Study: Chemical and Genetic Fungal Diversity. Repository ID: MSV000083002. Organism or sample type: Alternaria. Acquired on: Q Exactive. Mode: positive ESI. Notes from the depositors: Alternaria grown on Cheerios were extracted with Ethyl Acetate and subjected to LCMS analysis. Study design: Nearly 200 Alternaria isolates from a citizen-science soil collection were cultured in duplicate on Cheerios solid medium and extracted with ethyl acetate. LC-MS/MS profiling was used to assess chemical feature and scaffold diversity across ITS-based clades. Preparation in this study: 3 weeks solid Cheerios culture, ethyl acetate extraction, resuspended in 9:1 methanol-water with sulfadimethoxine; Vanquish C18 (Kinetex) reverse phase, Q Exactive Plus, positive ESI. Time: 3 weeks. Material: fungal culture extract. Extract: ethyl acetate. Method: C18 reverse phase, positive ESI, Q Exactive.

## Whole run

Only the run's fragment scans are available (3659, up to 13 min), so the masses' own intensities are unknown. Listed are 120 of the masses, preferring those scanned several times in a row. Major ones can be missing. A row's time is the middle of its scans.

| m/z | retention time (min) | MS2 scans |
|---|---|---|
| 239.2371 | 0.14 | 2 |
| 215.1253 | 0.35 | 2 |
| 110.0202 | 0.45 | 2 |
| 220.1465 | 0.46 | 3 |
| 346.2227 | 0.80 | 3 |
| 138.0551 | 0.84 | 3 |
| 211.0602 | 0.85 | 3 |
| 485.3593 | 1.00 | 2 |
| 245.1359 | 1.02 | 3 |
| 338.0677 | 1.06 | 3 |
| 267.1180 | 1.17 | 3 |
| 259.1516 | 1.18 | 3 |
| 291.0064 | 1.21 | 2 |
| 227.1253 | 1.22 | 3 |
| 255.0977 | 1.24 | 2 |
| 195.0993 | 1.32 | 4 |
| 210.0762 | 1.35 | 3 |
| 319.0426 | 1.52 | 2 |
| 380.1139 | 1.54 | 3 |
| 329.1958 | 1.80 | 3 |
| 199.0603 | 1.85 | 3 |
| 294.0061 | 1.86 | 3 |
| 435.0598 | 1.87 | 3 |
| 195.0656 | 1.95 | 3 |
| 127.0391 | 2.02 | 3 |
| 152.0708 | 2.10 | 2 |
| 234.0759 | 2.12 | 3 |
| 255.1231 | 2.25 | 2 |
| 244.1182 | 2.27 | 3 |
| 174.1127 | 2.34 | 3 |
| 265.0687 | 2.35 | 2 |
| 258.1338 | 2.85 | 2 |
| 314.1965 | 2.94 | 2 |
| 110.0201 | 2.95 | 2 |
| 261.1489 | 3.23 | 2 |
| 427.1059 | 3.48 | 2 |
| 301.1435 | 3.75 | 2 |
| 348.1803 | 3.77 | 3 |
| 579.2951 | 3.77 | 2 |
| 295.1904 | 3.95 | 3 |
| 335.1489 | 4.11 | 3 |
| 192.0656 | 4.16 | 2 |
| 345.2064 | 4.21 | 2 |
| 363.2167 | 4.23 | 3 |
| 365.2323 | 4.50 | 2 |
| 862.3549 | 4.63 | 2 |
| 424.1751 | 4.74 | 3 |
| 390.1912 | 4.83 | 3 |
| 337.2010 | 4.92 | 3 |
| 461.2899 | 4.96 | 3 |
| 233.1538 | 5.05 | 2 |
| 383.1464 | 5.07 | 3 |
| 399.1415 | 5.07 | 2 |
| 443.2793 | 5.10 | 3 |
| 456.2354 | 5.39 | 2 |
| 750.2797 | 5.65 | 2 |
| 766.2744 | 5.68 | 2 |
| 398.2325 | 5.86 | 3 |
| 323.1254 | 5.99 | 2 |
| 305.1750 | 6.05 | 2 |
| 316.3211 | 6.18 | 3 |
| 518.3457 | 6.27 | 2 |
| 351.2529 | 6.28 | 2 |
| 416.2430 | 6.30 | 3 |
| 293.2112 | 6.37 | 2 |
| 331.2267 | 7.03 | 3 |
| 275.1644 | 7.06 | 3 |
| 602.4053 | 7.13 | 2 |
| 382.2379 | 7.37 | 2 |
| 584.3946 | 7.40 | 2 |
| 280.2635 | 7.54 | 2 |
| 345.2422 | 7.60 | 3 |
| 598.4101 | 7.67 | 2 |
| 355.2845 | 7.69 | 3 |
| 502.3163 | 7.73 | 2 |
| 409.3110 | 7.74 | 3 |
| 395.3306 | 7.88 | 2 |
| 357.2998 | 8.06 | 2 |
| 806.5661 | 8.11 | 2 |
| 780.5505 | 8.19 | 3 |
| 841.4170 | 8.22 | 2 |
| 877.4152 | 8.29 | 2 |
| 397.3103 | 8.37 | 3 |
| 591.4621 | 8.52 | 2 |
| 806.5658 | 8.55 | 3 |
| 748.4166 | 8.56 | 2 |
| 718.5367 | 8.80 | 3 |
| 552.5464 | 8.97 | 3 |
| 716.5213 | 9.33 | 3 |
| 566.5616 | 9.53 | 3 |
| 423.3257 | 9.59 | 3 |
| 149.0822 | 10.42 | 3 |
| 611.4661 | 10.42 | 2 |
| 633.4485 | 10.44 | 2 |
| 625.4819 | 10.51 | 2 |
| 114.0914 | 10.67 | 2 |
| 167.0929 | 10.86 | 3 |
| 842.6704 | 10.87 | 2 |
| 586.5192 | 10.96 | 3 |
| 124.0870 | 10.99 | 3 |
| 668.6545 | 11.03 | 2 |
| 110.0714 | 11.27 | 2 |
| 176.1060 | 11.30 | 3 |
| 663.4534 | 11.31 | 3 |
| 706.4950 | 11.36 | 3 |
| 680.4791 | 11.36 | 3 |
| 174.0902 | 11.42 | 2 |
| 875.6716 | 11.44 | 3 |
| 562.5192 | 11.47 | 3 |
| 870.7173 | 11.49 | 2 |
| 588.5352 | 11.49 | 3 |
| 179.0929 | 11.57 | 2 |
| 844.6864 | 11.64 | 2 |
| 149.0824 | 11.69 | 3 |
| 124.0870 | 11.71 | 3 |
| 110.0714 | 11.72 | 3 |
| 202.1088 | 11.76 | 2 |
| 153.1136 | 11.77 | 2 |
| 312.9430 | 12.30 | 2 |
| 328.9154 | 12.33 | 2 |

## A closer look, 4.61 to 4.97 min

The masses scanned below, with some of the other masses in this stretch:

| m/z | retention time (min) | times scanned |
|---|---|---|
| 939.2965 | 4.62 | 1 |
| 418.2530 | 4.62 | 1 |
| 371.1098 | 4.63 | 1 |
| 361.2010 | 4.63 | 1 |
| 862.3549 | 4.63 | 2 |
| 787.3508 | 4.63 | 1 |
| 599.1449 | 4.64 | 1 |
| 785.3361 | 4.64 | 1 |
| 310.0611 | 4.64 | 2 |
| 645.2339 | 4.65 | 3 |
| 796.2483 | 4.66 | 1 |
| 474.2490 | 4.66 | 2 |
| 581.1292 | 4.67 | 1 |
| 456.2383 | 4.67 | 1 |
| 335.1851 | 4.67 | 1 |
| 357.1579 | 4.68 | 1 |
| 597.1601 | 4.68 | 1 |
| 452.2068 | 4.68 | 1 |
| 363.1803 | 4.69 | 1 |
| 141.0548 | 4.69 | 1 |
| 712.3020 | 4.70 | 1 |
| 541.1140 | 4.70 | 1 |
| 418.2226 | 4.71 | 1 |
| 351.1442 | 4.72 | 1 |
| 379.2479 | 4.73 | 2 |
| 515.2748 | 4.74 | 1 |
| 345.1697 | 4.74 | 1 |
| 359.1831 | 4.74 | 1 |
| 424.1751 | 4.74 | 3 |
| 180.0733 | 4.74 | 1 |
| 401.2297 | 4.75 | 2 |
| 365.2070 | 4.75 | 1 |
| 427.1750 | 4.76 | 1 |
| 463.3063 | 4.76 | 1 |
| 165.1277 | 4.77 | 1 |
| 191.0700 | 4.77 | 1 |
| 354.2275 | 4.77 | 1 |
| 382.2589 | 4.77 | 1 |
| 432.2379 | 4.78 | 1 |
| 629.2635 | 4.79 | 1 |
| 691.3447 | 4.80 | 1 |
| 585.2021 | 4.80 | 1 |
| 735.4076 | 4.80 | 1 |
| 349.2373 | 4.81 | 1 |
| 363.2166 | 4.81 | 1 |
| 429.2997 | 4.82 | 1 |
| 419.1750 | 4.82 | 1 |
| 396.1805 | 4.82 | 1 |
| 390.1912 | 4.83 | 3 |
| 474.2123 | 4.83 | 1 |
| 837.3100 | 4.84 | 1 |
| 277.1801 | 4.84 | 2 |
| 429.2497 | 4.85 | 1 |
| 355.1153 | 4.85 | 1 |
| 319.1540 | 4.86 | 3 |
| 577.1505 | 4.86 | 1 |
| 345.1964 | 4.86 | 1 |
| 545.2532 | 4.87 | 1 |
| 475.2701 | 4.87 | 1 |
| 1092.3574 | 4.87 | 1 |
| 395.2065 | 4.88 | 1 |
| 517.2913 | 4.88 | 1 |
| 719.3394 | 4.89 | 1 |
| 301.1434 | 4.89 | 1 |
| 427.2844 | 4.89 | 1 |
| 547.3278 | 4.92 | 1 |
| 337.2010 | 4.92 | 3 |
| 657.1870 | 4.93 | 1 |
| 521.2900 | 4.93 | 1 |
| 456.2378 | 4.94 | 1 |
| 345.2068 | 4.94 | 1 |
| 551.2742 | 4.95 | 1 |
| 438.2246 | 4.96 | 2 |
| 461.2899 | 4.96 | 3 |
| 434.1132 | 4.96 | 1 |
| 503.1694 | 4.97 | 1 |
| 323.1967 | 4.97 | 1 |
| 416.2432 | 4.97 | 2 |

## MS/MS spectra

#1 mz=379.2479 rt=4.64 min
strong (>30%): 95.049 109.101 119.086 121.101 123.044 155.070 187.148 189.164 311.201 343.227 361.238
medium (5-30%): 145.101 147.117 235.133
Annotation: The ion is C22H35O5+. Class: Prenol lipids.
Fragment ions:
- 95.049 C6H7O+
- 109.101 C8H13+
- 119.086 C9H11+
- 121.101 C9H13+
- 123.044 C7H7O2+
- 145.101 C11H13+
- 147.117 C11H15+
- 155.070 C8H11O3+
- 187.148 C14H19+
- 189.164 C14H21+
- 235.133 C14H19O3+
- 311.201 C21H27O2+
- 343.227 C22H31O3+ (2 H2O lost)
- 361.238 C22H33O4+ (H2O lost)

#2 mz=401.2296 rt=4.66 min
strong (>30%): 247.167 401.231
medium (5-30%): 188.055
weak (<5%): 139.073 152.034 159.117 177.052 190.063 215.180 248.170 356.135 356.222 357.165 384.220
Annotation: C22H34NaO5+; most likely C22H34O5 as [M+Na]+. No structure assigned.
Fragment ions:
- 139.073 C6H12NaO2+
- 159.117 C12H15+
- 177.052 C8H10NaO3+
- 247.167 C14H24NaO2+
- 401.231 C22H34NaO5+ (precursor)

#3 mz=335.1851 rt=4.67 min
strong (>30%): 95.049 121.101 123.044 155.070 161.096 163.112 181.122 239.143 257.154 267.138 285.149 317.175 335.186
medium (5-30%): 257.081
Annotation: The ion is C19H27O5+.
Fragment ions:
- 95.049 C6H7O+
- 121.101 C9H13+
- 123.044 C7H7O2+
- 155.070 C8H11O3+
- 161.096 C11H13O+
- 163.112 C11H15O+
- 181.122 C11H17O2+
- 239.143 C17H19O+
- 257.154 C17H21O2+ (C2H6O3 lost)
- 267.138 C18H19O2+
- 285.149 C18H21O3+
- 317.175 C19H25O4+ (H2O lost)
- 335.186 C19H27O5+ (precursor)

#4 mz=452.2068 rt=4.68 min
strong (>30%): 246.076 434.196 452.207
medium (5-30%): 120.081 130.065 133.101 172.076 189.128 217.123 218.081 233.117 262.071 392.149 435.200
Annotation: The ion is C26H30NO6+.
Fragment ions:
- 120.081 C8H10N+
- 130.065 C9H8N+
- 133.101 C10H13+
- 172.076 C11H10NO+
- 189.128 C13H17O+
- 217.123 C14H17O2+
- 218.081 C12H12NO3+
- 233.117 C14H17O3+
- 246.076 C13H12NO4+
- 262.071 C13H12NO5+
- 392.149 C23H22NO5+ (C3H8O lost)
- 434.196 C26H28NO5+ (H2O lost)
- 452.207 C26H30NO6+ (precursor)

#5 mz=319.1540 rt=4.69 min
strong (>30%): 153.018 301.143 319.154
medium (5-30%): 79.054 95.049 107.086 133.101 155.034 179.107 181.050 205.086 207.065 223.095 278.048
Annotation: C18H23O5+; most likely C18H22O5 as [M+H]+. No structure assigned.
Fragment ions:
- 79.054 C6H7+
- 95.049 C6H7O+
- 107.086 C8H11+
- 133.101 C10H13+
- 153.018 C7H5O4+
- 155.034 C7H7O4+
- 179.107 C11H15O2+
- 181.050 C9H9O4+
- 205.086 C12H13O3+
- 207.065 C11H11O4+
- 301.143 C18H21O4+ (H2O lost)
- 319.154 C18H23O5+ (precursor)

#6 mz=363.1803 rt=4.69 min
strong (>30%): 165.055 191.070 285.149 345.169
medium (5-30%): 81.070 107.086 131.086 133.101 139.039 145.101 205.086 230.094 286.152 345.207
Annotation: C20H27O6+; most likely C20H26O6 as [M+H]+. No structure assigned.
Fragment ions:
- 81.070 C6H9+
- 107.086 C8H11+
- 131.086 C10H11+
- 133.101 C10H13+
- 139.039 C7H7O3+
- 145.101 C11H13+
- 165.055 C9H9O3+
- 191.070 C11H11O3+
- 205.086 C12H13O3+
- 230.094 C14H14O3+•
- 285.149 C18H21O3+ (C2H6O3 lost)
- 345.169 C20H25O5+ (H2O lost)

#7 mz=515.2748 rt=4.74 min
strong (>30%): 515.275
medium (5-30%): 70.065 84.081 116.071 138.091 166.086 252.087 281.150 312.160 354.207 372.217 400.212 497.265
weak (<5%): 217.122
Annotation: Best ion formula, uncertain: C28H39N2O7+. Another ion of the same compound would help confirm this.
Fragment ions:
- 70.065 C4H8N+
- 84.081 C5H10N+
- 116.071 C5H10NO2+
- 138.091 C8H12NO+
- 166.086 C9H12NO2+
- 217.122 C14H17O2+
- 252.087 C12H14NO5+
- 281.150 C14H21N2O4+
- 312.160 C19H22NO3+
- 354.207 C22H28NO3+
- 372.217 C22H30NO4+
- 400.212 C23H30NO5+
- 497.265 C28H37N2O6+ (H2O lost)
- 515.275 C28H39N2O7+ (precursor)

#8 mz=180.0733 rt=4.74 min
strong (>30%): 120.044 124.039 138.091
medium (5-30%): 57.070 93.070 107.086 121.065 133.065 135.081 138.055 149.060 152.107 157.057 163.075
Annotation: Fragments with one fitting formula: 107.086 C8H11+, 57.070 C4H9+. Formula: undetermined. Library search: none.

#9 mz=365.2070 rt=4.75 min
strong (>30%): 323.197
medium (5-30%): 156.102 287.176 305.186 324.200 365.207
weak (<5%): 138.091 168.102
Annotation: Best ion formula, uncertain: C19H29N2O5+.
Fragment ions:
- 138.091 C8H12NO+
- 156.102 C8H14NO2+
- 287.176 C17H23N2O2+ (C2H6O3 lost)
- 305.186 C17H25N2O3+ (C2H4O2 lost)
- 323.197 C17H27N2O4+ (C2H2O lost)
- 365.207 C19H29N2O5+ (precursor)

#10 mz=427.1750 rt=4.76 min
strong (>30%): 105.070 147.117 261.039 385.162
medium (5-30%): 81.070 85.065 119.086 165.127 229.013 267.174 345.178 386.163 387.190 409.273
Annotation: Best ion formula, uncertain: C24H27O7+. Another ion of the same compound would help confirm this.
Fragment ions:
- 81.070 C6H9+
- 85.065 C5H9O+
- 105.070 C8H9+
- 119.086 C9H11+
- 147.117 C11H15+
- 165.127 C11H17O+
- 261.039 C13H9O6+
- 267.174 C19H23O+

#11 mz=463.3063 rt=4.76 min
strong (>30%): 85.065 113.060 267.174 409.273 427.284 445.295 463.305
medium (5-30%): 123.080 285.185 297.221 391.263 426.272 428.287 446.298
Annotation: C27H43O6+; most likely C27H42O6 as [M+H]+. No structure assigned.
Fragment ions:
- 85.065 C5H9O+
- 113.060 C6H9O2+
- 123.080 C8H11O+
- 285.185 C19H25O2+
- 297.221 C21H29O+
- 391.263 C27H35O2+
- 409.273 C27H37O3+ (3 H2O lost)
- 427.284 C27H39O4+ (2 H2O lost)
- 445.295 C27H41O5+ (H2O lost)
- 463.305 C27H43O6+ (precursor)

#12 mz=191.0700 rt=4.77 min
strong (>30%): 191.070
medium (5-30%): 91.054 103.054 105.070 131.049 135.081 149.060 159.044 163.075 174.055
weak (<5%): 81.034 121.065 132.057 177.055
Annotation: The ion is C11H11O3+.
Fragment ions:
- 81.034 C5H5O+
- 91.054 C7H7+
- 103.054 C8H7+ (C3H4O3 lost)
- 105.070 C8H9+ (C3H2O3 lost)
- 121.065 C8H9O+ (C3H2O2 lost)
- 131.049 C9H7O+ (C2H4O2 lost)
- 132.057 C9H8O+•
- 135.081 C9H11O+ (C2O2 lost)
- 149.060 C9H9O2+ (C2H2O lost)
- 159.044 C10H7O2+ (CH4O lost)
- 163.075 C10H11O2+ (CO lost)
- 177.055 C10H9O3+ (CH2 lost)
- 191.070 C11H11O3+ (precursor)

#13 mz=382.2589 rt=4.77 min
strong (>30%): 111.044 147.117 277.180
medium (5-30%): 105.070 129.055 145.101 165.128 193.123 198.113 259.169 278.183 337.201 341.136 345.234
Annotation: C21H36NO5+; most likely C21H32O5 as [M+NH4]+. No structure assigned.
Fragment ions:
- 105.070 C8H9+
- 111.044 C6H7O2+
- 129.055 C6H9O3+
- 145.101 C11H13+
- 147.117 C11H15+
- 165.128 C11H17O+
- 193.123 C12H17O2+
- 198.113 C10H16NO3+
- 277.180 C17H25O3+
- 337.201 C19H29O5+ (C2H7N lost)

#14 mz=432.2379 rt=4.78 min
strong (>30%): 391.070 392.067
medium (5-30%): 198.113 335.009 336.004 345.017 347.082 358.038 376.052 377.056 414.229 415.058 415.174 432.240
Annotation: The ion is C24H34NO6+. A better scan would help confirm this. Some main peaks are unassigned, so the spectrum may be mixed.

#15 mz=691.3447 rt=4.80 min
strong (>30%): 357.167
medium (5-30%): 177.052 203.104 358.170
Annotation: Tentative formulas, best first: C38H52NaO10+, score 0.48. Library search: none.

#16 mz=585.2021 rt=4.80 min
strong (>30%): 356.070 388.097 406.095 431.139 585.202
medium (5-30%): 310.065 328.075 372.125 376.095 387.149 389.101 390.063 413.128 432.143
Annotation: Tentative formulas, best first: C36H29N2O6+, score 0.41. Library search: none.

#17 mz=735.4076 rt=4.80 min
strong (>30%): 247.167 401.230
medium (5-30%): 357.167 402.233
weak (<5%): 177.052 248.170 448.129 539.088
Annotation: C41H60NaO10+; most likely C41H60O10 as [M+Na]+. No structure assigned. Another ion of the same compound would help confirm this.
Fragment ions:
- 247.167 C14H24NaO2+
- 357.167 C19H26NaO5+
- 401.230 C22H34NaO5+

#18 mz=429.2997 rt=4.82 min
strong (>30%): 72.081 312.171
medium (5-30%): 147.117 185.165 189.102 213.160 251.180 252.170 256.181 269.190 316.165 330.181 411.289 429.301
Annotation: The ion is C27H41O4+. A better scan would help confirm this.

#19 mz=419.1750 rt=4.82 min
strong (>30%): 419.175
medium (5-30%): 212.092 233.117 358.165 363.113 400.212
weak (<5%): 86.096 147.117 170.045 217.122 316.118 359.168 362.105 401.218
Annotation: Neutral losses: C4H8 to 363.113. Fragments with one fitting formula: 170.045 C7H8NO4+, 147.117 C11H15+, 86.096 C5H12N+. Commonly read as 86.096 (leucine or isoleucine immonium), though other structures fit. Formula: undetermined. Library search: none.

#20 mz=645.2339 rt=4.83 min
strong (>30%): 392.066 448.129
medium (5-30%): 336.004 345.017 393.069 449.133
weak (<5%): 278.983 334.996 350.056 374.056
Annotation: Best ion formula, uncertain: C33H39O13+. What was isolated is the M+2 isotope of that ion.

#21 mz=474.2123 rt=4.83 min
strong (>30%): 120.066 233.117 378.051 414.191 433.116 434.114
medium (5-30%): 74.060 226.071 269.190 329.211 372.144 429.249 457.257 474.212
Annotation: Best ion formula, uncertain: C25H32NO8+.
Fragment ions:
- 74.060 C3H8NO+
- 120.066 C4H10NO3+
- 226.071 C10H12NO5+
- 233.117 C14H17O3+
- 269.190 C19H25O+
- 329.211 C21H29O3+
- 372.144 C20H22NO6+
- 414.191 C23H28NO6+ (C2H4O2 lost)
- 474.212 C25H32NO8+ (precursor)

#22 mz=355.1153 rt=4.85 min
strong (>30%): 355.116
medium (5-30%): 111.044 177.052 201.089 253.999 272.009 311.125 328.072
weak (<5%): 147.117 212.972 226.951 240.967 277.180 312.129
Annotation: C18H20NaO6+; most likely C18H20O6 as [M+Na]+. No structure assigned. Another ion of the same compound would help confirm this.
Fragment ions:
- 111.044 C6H7O2+
- 147.117 C11H15+
- 177.052 C8H10NaO3+
- 201.089 C11H14NaO2+
- 311.125 C17H20NaO4+ (CO2 lost)
- 355.116 C18H20NaO6+ (precursor)

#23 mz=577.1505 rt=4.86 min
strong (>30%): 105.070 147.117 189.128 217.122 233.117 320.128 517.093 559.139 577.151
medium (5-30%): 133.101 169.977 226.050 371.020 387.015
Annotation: Neutral losses: H2O to 559.139. Tentative formulas, best first: C22H29N2O16+, score 0.60. Assuming C22H29N2O16+: peaks explained: 559.139 C22H27N2O15+, 517.093 C19H21N2O15+, 387.015 C9H11N2O15+, 371.020 C9H11N2O14+, 320.128 C20H18NO3+, 233.117 C14H17O3+, 226.050 C13H8NO3+, 217.122 C14H17O2+, 189.128 C13H17O+, 147.117 C11H15+, 133.101 C10H13+, 105.070 C8H9+. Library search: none.

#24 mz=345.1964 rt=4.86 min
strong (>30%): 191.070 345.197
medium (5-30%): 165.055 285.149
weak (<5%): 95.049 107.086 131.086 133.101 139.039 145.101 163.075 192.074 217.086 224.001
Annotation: Fragments with one fitting formula: 139.039 C7H7O3+, 133.101 C10H13+, 95.049 C6H7O+. Formula: undetermined. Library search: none.

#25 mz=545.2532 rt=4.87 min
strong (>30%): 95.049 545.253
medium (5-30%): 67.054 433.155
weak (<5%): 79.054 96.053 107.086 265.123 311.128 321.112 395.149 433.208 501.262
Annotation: Fragments with one fitting formula: 95.049 C6H7O+, 67.054 C5H7+. Tentative formulas, best first: C25H41N2O9S+, score 0.15. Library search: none.

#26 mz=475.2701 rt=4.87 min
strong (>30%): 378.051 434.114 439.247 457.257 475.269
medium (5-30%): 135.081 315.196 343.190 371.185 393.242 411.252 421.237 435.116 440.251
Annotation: C27H39O7+; most likely C27H38O7 as [M+H]+. No structure assigned.
Structure candidates for C27H38O7 [M+H]+, most likely first:
- Lucidenic acid B, CC(CCC(=O)O)C1CC(=O)C2(C)C3=C(C(=O)C(O)C12C)C1(C)CCC(=O)C(C)(C)C1CC3O 0.18
- Ganoderlactone D, CC1(C2CC(=O)C3(C)C4=C(C(=O)C(O)C23C)C2(C)CCC(O)C(C)(C)C2CC4O)CCC(=O)O1 0.05
- none of these 0.77
Fragment ions:
- 135.081 C9H11O+
- 315.196 C20H27O3+
- 343.190 C21H27O4+
- 371.185 C22H27O5+
- 393.242 C26H33O3+
- 411.252 C26H35O4+ (CH2O2 + H2O lost)
- 421.237 C27H33O4+ (3 H2O lost)
- 439.247 C27H35O5+ (2 H2O lost)
- 457.257 C27H37O6+ (H2O lost)
- 475.269 C27H39O7+ (precursor)

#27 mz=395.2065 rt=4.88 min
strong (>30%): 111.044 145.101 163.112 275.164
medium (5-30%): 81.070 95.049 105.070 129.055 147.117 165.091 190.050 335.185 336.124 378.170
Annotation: C21H31O7+; most likely C21H30O7 as [M+H]+. No structure assigned.
Fragment ions:
- 81.070 C6H9+
- 95.049 C6H7O+
- 105.070 C8H9+
- 111.044 C6H7O2+
- 129.055 C6H9O3+
- 145.101 C11H13+
- 147.117 C11H15+
- 163.112 C11H15O+
- 165.091 C10H13O2+
- 275.164 C17H23O3+
- 335.185 C19H27O5+ (C2H4O2 lost)

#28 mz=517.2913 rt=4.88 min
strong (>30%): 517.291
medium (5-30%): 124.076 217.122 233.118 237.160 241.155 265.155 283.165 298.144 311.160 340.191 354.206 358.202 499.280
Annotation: C28H41N2O7+; most likely C28H40N2O7 as [M+H]+. No structure assigned.
Fragment ions:
- 124.076 C7H10NO+
- 217.122 C14H17O2+
- 233.118 C14H17O3+
- 237.160 C13H21N2O2+
- 241.155 C12H21N2O3+
- 265.155 C14H21N2O3+
- 283.165 C14H23N2O4+
- 298.144 C18H20NO3+
- 311.160 C15H23N2O5+
- 340.191 C21H26NO3+
- 354.206 C22H28NO3+
- 358.202 C21H28NO4+
- 499.280 C28H39N2O6+ (H2O lost)
- 517.291 C28H41N2O7+ (precursor)

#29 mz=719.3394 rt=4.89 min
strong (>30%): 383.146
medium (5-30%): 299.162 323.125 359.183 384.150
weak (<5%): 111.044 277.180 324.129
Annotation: Tentative formulas, best first: C39H52NaO11+, score 0.36. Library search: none.

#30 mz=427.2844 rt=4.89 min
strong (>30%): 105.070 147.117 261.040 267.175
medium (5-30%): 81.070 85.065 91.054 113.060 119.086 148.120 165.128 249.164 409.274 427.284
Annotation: C27H39O4+; most likely C27H38O4 as [M+H]+. No structure assigned.
Fragment ions:
- 81.070 C6H9+
- 85.065 C5H9O+
- 91.054 C7H7+
- 105.070 C8H9+
- 113.060 C6H9O2+
- 119.086 C9H11+
- 147.117 C11H15+
- 165.128 C11H17O+
- 249.164 C19H21+
- 267.175 C19H23O+
- 409.274 C27H37O3+ (H2O lost)
- 427.284 C27H39O4+ (precursor)

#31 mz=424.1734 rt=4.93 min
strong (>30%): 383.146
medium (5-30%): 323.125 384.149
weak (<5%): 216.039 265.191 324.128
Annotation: Best ion formula, uncertain: C22H27NNaO6+. Another ion of the same compound would help confirm this.
Fragment ions:
- 323.125 C18H20NaO4+
- 383.146 C20H24NaO6+ (C2H3N lost)

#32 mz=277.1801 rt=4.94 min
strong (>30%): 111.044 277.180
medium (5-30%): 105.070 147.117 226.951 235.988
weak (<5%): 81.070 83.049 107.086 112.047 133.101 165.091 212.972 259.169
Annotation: C17H25O3+; most likely C17H24O3 as [M+H]+. No structure assigned.
Fragment ions:
- 83.049 C5H7O+
- 105.070 C8H9+
- 111.044 C6H7O2+
- 147.117 C11H15+
- 277.180 C17H25O3+ (precursor)

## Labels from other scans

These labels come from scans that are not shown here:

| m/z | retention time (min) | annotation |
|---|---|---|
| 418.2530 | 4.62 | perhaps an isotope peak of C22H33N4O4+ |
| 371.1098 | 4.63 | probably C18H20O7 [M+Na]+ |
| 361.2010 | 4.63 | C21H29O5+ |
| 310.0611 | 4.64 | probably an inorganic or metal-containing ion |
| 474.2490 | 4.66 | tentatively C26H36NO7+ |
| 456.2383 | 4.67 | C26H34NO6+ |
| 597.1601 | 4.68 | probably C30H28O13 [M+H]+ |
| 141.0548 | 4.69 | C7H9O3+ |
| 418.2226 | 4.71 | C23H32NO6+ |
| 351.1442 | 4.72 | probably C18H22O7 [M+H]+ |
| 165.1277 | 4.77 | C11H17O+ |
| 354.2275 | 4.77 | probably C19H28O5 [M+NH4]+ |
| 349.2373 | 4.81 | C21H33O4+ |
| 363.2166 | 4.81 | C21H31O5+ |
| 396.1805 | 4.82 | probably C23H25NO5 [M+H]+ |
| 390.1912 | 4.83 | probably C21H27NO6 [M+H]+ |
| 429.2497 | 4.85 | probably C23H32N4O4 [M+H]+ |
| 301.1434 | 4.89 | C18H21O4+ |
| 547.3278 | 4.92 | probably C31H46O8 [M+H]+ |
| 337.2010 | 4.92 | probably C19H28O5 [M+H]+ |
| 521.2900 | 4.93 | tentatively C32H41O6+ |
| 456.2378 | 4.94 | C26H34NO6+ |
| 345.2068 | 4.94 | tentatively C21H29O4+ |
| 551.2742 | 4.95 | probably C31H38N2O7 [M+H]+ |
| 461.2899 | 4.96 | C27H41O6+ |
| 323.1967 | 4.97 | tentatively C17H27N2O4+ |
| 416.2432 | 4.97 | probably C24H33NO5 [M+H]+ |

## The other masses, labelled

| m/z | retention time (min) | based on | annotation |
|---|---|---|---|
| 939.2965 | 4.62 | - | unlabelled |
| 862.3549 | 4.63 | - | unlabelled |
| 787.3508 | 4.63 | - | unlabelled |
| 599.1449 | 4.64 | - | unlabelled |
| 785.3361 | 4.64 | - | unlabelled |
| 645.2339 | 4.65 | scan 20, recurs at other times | perhaps an isotope peak of C33H39O13+ (perhaps background, or a peak's tail) |
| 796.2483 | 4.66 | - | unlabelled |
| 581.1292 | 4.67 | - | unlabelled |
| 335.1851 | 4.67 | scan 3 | C19H27O5+ |
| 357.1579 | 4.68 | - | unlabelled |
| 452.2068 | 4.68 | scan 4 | C26H30NO6+ |
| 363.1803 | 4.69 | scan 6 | probably C20H26O6 [M+H]+ |
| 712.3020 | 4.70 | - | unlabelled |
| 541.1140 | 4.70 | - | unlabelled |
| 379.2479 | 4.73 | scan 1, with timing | probably [M+H]+ of the molecule that gives 401.2297 (C22H34O5) |
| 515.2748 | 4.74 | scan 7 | tentatively C28H39N2O7+ |
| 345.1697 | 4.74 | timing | probably [M+H-H2O]+ of the molecule that gives 363.1803 (C20H26O6) |
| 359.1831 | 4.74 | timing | probably [M+Na]+ of the molecule that gives 354.2275 (C19H28O5) |
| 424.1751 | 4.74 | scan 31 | tentatively C22H27NNaO6+ |
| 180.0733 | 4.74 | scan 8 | unlabelled |
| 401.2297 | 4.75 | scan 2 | probably C22H34O5 [M+Na]+ |
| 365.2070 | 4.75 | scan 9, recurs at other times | tentatively C19H29N2O5+ (perhaps background, or a peak's tail) |
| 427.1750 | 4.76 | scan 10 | tentatively C24H27O7+ |
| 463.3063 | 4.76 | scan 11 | probably C27H42O6 [M+H]+ |
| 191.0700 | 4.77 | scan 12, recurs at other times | C11H11O3+ (perhaps background, or a peak's tail) |
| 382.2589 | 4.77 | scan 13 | probably C21H32O5 [M+NH4]+ |
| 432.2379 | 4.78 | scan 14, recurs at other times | probably C24H34NO6+ (the spectrum may be mixed) (perhaps background, or a peak's tail) |
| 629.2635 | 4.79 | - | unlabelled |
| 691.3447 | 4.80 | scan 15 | unlabelled |
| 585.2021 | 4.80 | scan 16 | unlabelled |
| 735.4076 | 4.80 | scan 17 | probably C41H60O10 [M+Na]+ |
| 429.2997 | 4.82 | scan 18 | probably C27H41O4+ |
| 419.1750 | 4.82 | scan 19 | unlabelled |
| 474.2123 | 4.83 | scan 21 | tentatively C25H32NO8+ |
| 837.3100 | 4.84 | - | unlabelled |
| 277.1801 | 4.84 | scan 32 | probably C17H24O3 [M+H]+ |
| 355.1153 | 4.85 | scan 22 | probably C18H20O6 [M+Na]+ |
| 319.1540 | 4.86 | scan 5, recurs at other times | probably C18H22O5 [M+H]+ (perhaps background, or a peak's tail) |
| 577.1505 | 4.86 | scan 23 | unlabelled |
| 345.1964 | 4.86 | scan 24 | unlabelled |
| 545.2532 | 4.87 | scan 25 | unlabelled |
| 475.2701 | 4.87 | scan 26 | probably C27H38O7 [M+H]+ |
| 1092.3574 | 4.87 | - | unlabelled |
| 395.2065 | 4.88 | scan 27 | probably C21H30O7 [M+H]+ |
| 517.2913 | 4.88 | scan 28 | probably C28H40N2O7 [M+H]+ |
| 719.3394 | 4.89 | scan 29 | unlabelled |
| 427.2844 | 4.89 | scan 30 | probably C27H38O4 [M+H]+ |
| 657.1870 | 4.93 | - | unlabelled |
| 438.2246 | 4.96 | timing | probably [M+Na]+ of the molecule that gives 416.2432 (C24H33NO5) |
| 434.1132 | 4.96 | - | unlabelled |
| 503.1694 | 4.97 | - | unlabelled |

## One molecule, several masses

- At 4.69 min, 2 masses probably come from one molecule, C20H26O6: 363.1803 [M+H]+ and 345.1697 [M+H-H2O]+.
- At 4.75 min, 2 masses probably come from one molecule, C22H34O5: 401.2297 [M+Na]+ and 379.2479 [M+H]+.
- At 4.77 min, 2 masses probably come from one molecule, C19H28O5: 354.2275 [M+NH4]+ and 359.1831 [M+Na]+.
- At 4.97 min, 2 masses probably come from one molecule, C24H33NO5: 416.2432 [M+H]+ and 438.2246 [M+Na]+.